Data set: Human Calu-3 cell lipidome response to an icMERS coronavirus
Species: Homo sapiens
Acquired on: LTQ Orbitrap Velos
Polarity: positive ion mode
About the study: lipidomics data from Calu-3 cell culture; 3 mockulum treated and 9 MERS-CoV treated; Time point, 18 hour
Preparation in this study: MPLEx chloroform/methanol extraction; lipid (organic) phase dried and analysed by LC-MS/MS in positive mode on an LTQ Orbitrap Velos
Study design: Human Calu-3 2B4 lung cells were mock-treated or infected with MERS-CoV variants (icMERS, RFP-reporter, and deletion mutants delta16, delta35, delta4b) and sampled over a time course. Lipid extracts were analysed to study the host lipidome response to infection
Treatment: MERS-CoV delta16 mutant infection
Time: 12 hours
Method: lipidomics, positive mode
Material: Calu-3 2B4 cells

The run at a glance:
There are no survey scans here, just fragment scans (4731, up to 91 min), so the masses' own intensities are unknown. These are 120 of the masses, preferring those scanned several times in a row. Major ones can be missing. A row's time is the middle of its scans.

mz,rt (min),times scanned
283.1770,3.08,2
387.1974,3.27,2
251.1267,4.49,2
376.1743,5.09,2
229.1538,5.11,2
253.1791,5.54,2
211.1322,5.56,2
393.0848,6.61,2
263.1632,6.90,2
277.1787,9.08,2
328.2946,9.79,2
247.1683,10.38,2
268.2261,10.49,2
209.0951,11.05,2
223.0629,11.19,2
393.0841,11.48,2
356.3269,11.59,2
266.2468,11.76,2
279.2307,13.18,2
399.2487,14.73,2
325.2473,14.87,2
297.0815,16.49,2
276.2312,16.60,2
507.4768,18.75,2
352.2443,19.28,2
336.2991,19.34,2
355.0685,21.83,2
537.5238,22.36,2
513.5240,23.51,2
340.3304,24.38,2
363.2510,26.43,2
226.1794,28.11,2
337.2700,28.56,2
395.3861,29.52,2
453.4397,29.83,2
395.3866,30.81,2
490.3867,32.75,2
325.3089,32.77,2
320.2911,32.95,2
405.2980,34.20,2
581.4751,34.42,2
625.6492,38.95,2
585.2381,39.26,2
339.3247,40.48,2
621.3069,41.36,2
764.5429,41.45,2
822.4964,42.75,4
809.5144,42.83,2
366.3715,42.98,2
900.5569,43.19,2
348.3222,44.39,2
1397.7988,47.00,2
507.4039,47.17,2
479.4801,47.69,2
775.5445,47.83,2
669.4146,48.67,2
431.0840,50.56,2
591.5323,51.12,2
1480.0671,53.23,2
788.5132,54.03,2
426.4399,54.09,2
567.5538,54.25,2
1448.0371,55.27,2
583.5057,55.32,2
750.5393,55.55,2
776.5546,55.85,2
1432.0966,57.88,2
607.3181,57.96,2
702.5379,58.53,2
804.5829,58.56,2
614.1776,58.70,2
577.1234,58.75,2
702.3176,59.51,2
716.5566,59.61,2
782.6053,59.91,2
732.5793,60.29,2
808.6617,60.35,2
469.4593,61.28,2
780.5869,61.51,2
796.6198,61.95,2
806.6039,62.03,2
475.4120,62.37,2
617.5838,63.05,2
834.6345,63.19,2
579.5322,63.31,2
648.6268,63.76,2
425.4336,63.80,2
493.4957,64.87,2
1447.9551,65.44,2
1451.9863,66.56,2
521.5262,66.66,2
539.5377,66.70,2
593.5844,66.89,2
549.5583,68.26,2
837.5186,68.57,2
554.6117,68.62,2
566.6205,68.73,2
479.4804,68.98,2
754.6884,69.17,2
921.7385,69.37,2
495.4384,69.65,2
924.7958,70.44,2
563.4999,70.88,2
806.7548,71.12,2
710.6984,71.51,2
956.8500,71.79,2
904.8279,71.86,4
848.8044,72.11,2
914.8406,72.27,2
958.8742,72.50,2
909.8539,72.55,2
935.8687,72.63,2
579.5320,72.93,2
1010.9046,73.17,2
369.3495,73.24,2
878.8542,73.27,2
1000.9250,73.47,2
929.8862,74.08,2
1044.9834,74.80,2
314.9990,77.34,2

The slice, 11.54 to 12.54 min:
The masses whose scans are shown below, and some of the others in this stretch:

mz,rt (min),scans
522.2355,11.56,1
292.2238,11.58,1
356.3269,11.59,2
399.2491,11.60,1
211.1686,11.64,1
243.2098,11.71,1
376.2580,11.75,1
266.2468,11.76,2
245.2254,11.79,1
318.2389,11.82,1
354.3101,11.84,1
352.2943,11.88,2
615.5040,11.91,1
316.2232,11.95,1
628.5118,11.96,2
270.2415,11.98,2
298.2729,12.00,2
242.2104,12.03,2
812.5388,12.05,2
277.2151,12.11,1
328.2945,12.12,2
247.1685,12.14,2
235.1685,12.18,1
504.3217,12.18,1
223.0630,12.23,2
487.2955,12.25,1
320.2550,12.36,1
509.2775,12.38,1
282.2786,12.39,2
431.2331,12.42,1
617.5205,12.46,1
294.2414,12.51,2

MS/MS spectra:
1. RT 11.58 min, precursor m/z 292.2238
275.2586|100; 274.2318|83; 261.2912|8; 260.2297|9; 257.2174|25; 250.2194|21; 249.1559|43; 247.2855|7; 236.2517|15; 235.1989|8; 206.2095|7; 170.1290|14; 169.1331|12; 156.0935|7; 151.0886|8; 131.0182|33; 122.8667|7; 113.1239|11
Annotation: The ion is C16H31NNaO2+. Another ion of the same compound would help confirm this. Much of the strong signal is not assigned to this ion.

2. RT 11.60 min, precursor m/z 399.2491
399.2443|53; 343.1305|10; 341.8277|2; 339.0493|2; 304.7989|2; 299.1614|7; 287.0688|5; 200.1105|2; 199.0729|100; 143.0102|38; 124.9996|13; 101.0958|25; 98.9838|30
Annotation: [M+H]+ of C18H39O7P, probably Tri(butoxyethyl)phosphate, CCCCOCCOP(=O)(OCCOCCCC)OCCOCCCC.
Chance of each structure for C18H39O7P [M+H]+: Tri(butoxyethyl)phosphate, CCCCOCCOP(=O)(OCCOCCCC)OCCOCCCC 0.88; something else 0.12
Annotated peaks: 98.9838 = H4O4P+; 101.0958 = C6H13O+ (*CCOCCCC); 124.9996 = C2H6O4P+; 143.0102 = C2H8O5P+; 199.0729 = C6H16O5P+; 299.1614 = C12H28O6P+ (*OP(=O)(OCCOCCCC)OCCOCCCC)

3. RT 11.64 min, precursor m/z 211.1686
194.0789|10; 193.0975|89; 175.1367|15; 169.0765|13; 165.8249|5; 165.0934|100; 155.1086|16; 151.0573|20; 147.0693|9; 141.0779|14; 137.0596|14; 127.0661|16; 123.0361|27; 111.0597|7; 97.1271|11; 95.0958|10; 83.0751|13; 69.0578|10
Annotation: Tentative composition C13H23O2+. A better scan would help confirm this. Much of the strong signal is not assigned to this ion.

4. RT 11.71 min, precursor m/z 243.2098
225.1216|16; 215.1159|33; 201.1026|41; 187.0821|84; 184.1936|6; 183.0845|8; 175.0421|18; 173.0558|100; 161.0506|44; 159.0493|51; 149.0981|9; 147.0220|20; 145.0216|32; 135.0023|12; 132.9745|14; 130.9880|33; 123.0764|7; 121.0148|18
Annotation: The ion is C18H27+. A better scan would help confirm this. Much of the strong signal is not assigned to this ion.

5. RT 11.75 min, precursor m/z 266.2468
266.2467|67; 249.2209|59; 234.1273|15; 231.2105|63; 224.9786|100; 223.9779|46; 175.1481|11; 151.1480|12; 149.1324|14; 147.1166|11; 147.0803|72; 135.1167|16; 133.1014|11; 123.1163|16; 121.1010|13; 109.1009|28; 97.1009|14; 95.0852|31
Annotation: The ion is C17H32NO+.
Annotated peaks: 95.0852 = C7H11+; 97.1009 = C7H13+; 109.1009 = C8H13+; 121.1010 = C9H13+; 123.1163 = C9H15+; 133.1014 = C10H13+; 135.1167 = C10H15+; 149.1324 = C11H17+; 151.1480 = C11H19+; 231.2105 = C17H27+; 249.2209 = C17H29O+; 266.2467 = C17H32NO+ (precursor)

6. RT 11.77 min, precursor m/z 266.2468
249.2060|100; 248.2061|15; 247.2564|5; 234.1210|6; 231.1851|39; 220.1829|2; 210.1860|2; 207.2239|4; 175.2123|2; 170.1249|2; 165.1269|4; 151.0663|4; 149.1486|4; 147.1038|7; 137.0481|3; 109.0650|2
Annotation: Tentative composition C17H32NO+. A better scan would help confirm this. Much of the strong signal is not assigned to this ion.

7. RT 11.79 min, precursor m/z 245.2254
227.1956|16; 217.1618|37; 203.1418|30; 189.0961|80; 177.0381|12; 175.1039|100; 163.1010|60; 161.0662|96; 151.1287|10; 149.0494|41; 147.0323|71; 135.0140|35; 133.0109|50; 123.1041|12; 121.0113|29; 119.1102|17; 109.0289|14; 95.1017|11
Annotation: The ion is C18H29+. A better scan would help confirm this. Much of the strong signal is not assigned to this ion.

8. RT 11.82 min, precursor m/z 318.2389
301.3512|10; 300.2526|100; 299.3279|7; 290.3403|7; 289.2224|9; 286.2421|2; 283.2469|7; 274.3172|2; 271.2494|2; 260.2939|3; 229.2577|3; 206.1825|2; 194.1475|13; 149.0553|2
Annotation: The ion is C18H33NNaO2+. Another ion of the same compound would help confirm this.

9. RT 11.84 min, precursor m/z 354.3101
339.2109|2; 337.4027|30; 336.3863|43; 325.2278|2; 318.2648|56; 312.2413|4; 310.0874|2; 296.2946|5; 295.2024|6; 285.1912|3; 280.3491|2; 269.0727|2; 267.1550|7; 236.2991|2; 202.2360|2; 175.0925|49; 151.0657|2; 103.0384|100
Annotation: Likely siloxane background ion. A better scan would help confirm this.

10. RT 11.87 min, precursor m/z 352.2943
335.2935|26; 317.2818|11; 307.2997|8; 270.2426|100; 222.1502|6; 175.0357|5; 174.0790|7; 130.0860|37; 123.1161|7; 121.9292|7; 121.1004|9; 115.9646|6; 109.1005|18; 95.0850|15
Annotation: Tentative composition C20H38N3O2+. A better scan would help confirm this.
Annotated peaks: 95.0850 = C7H11+; 109.1005 = C8H13+; 121.1004 = C9H13+; 123.1161 = C9H15+; 130.0860 = C6H12NO2+; 270.2426 = C16H32NO2+; 317.2818 = C20H35N3+•; 335.2935 = C20H37N3O+•

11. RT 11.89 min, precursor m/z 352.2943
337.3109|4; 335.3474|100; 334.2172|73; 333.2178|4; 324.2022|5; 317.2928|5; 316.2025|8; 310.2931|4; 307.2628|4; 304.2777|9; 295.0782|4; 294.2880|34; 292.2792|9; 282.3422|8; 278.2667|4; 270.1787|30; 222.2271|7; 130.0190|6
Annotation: Tentative composition C20H38N3O2+. A better scan would help confirm this. Much of the strong signal is not assigned to this ion.

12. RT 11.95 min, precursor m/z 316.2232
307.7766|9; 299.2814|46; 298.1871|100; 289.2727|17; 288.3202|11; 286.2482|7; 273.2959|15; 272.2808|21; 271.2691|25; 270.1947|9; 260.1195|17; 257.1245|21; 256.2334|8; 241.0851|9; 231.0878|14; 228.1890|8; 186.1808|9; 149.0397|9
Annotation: The ion is C18H31NNaO2+. Another ion of the same compound would help confirm this. Much of the strong signal is not assigned to this ion.

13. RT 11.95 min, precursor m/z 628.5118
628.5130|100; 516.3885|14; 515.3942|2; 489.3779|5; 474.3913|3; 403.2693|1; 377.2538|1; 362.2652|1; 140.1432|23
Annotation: Formula candidates: C36H70NO7+, score 0.86. Assuming C36H70NO7+: peaks explained: 516.3885 C28H54NO7+, 515.3942 C29H55O7+, 489.3779 C27H53O7+, 140.1432 C9H18N+.

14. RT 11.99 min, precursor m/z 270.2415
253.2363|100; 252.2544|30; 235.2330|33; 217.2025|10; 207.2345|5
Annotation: Tentative composition C16H32NO2+. A better scan would help confirm this. Much of the strong signal is not assigned to this ion.

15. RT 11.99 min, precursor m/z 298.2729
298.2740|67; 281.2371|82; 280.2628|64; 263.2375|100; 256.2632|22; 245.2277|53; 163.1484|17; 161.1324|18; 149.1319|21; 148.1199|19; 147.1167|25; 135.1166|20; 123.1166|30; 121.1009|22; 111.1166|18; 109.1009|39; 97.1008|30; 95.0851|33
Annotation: The ion is C18H36NO2+.
Annotated peaks: 95.0851 = C7H11+; 97.1008 = C7H13+; 109.1009 = C8H13+; 111.1166 = C8H15+; 121.1009 = C9H13+; 123.1166 = C9H15+; 135.1166 = C10H15+; 147.1167 = C11H15+; 149.1319 = C11H17+; 161.1324 = C12H17+; 163.1484 = C12H19+; 256.2632 = C16H34NO+; 263.2375 = C18H31O+; 280.2628 = C18H34NO+; 298.2740 = C18H36NO2+ (precursor)

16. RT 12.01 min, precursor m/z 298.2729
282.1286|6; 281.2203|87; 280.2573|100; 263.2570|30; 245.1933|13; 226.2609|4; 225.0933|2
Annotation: Tentative composition C18H36NO2+. Much of the strong signal is not assigned to this ion.

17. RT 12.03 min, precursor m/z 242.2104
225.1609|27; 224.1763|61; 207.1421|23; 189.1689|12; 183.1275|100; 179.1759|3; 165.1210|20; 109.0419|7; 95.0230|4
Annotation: Tentative composition C14H28NO2+. A better scan would help confirm this. Much of the strong signal is not assigned to this ion.

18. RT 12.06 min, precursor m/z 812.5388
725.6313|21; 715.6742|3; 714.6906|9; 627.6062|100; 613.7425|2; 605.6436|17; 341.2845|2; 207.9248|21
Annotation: Tentative composition C44H79NO10P+. A better scan would help confirm this.
Annotated peaks: 627.6062 = C43H79O2+

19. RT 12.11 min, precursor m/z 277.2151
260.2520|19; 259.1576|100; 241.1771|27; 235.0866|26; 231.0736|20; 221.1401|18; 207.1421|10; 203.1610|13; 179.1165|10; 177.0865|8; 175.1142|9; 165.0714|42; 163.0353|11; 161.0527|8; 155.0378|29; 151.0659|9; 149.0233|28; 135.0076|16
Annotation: The ion is C18H29O2+. A better scan would help confirm this. Much of the strong signal is not assigned to this ion.

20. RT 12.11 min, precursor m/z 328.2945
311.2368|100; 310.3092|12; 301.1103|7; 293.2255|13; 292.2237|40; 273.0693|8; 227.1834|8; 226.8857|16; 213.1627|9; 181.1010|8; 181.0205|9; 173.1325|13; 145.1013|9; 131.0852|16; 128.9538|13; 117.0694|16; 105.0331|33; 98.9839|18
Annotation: By mass alone: 117.0694 C9H9+.

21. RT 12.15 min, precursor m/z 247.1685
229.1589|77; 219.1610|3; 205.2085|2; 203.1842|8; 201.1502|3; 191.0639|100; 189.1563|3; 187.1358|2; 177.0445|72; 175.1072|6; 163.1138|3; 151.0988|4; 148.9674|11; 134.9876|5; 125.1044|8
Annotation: The ion is C16H23O2+. A better scan would help confirm this. Much of the strong signal is not assigned to this ion.

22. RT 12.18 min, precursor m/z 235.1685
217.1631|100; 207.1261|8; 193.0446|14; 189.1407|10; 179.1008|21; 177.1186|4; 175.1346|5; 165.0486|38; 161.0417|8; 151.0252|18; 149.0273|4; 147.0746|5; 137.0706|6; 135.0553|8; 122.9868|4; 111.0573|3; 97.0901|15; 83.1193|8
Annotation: The ion is C15H23O2+. A better scan would help confirm this. Much of the strong signal is not assigned to this ion.

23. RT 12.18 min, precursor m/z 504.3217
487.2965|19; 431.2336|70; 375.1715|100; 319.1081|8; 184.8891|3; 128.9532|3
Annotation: Tentative composition C29H47NO4P+.
Chance of each structure for C29H43O4P [M+NH4]+: CC(C)(C)c1cc2c(c(C(C)(C)C)c1)OP(=O)(O)Oc1c(cc(C(C)(C)C)cc1C(C)(C)C)C2 0.47; something else 0.53
Annotated peaks: 319.1081 = C17H20O4P+; 375.1715 = C21H28O4P+; 431.2336 = C25H36O4P+; 487.2965 = C29H44O4P+

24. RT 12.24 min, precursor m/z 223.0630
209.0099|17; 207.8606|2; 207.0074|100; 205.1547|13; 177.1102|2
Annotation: Likely siloxane background ion. A better scan would help confirm this.

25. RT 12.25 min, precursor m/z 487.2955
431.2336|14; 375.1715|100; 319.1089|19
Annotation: [M+H]+ of C29H43O4P; best candidate, uncertain: CC(C)(C)c1cc2c(c(C(C)(C)C)c1)OP(=O)(O)Oc1c(cc(C(C)(C)C)cc1C(C)(C)C)C2. Likely class: Organic phosphoric acids and derivatives.
Chance of each structure for C29H43O4P [M+H]+: CC(C)(C)c1cc2c(c(C(C)(C)C)c1)OP(=O)(O)Oc1c(cc(C(C)(C)C)cc1C(C)(C)C)C2 0.54; CC(C)(C)c1ccc2c(C(C)(C)C)c1Cc1c(C(C)(C)C)ccc(c1C(C)(C)C)OP(=O)(O)O2 0.04; COP1(=O)Oc2c(cc(C(C)(C)C)cc2C(C)(C)C)-c2cc(C(C)(C)C)cc(C(C)(C)C)c2O1 0.04; CC(C)(C)c1cc2c(c(C(C)(C)C)c1)Cc1c(cc(C(C)(C)C)cc1C(C)(C)C)OP(=O)(O)O2 0.04; something else 0.34
Annotated peaks: 319.1089 = C17H20O4P+; 375.1715 = C21H28O4P+; 431.2336 = C25H36O4P+

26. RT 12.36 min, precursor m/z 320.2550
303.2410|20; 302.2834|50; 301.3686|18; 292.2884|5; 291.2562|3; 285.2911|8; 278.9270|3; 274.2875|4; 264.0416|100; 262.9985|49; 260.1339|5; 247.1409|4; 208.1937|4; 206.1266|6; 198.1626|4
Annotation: Tentative composition C18H35NNaO2+. Another ion of the same compound would help confirm this.

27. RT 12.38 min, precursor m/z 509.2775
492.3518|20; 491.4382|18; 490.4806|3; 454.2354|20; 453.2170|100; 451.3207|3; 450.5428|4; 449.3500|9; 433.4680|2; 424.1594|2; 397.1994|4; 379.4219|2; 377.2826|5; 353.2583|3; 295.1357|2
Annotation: Tentative composition C29H43NaO4P+. Another ion of the same compound would help confirm this.
Annotated peaks: 453.2170 = C25H35NaO4P+

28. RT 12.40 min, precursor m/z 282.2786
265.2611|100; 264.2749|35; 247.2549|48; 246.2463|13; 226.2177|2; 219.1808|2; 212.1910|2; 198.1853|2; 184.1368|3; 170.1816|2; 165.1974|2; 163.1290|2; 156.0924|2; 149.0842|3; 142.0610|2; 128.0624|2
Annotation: Tentative composition C18H36NO+. A better scan would help confirm this. Much of the strong signal is not assigned to this ion.

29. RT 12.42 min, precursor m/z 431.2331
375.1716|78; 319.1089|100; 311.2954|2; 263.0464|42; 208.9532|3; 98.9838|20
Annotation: Neutral losses: C4H8 to 375.1716. Formula candidates: C25H36O4P+, score 0.34.

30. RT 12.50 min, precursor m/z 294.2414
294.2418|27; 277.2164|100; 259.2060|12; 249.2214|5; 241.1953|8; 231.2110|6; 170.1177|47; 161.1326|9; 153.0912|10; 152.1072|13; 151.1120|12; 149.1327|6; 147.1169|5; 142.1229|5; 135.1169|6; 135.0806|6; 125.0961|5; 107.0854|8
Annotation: The ion is C18H32NO2+. Likely class: Fatty Acyls.
Annotated peaks: 107.0854 = C8H11+; 125.0961 = C8H13O+; 135.0806 = C9H11O+; 135.1169 = C10H15+; 142.1229 = C8H16NO+; 147.1169 = C11H15+; 149.1327 = C11H17+; 151.1120 = C10H15O+; 152.1072 = C9H14NO+; 153.0912 = C9H13O2+; 161.1326 = C12H17+; 170.1177 = C9H16NO2+; 231.2110 = C17H27+; 241.1953 = C18H25+; 249.2214 = C17H29O+; 259.2060 = C18H27O+; 277.2164 = C18H29O2+; 294.2418 = C18H32NO2+ (precursor)

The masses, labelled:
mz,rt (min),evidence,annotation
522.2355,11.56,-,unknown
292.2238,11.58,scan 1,probably C16H31NNaO2+ (the spectrum may be mixed)
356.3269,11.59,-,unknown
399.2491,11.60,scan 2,"likely Tri(butoxyethyl)phosphate, C18H39O7P [M+H]+, usually a lab contaminant"
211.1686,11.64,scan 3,tentatively C13H23O2+ (the spectrum may be mixed)
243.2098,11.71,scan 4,probably C18H27+ (the spectrum may be mixed)
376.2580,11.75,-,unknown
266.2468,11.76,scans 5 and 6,C17H32NO+
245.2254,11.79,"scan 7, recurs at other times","probably C18H29+ (the spectrum may be mixed) (perhaps background, or a peak's tail)"
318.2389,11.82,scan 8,probably C18H33NNaO2+
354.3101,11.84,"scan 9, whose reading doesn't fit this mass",unknown
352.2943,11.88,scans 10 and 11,tentatively C20H38N3O2+
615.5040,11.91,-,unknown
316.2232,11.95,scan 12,probably C18H31NNaO2+ (the spectrum may be mixed)
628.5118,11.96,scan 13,unknown
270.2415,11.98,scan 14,tentatively C16H32NO2+ (the spectrum may be mixed)
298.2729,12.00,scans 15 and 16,C18H36NO2+
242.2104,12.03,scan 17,tentatively C14H28NO2+ (the spectrum may be mixed)
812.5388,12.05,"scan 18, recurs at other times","tentatively C44H79NO10P+ (perhaps background, or a peak's tail)"
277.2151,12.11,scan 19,probably C18H29O2+ (the spectrum may be mixed)
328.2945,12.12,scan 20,unknown
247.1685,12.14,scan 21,probably C16H23O2+ (the spectrum may be mixed)
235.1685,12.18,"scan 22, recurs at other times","probably C15H23O2+ (the spectrum may be mixed) (perhaps background, or a peak's tail)"
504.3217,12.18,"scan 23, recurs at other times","tentatively C29H47NO4P+ (perhaps background, or a peak's tail)"
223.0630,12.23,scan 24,probably a siloxane background ion
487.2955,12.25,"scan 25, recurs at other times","tentatively CC(C)(C)c1cc2c(c(C(C)(C)C)c1)OP(=O)(O)Oc1c(cc(C(C)(C)C)cc1C(C)(C)C)C2, C29H43O4P [M+H]+, usually a lab contaminant (perhaps background, or a peak's tail)"
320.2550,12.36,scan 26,tentatively C18H35NNaO2+
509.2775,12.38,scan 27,tentatively C29H43NaO4P+
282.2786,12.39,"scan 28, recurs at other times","tentatively C18H36NO+ (the spectrum may be mixed) (perhaps background, or a peak's tail)"
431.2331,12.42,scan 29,unknown
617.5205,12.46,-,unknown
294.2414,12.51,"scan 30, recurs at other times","C18H32NO2+ (perhaps background, or a peak's tail)"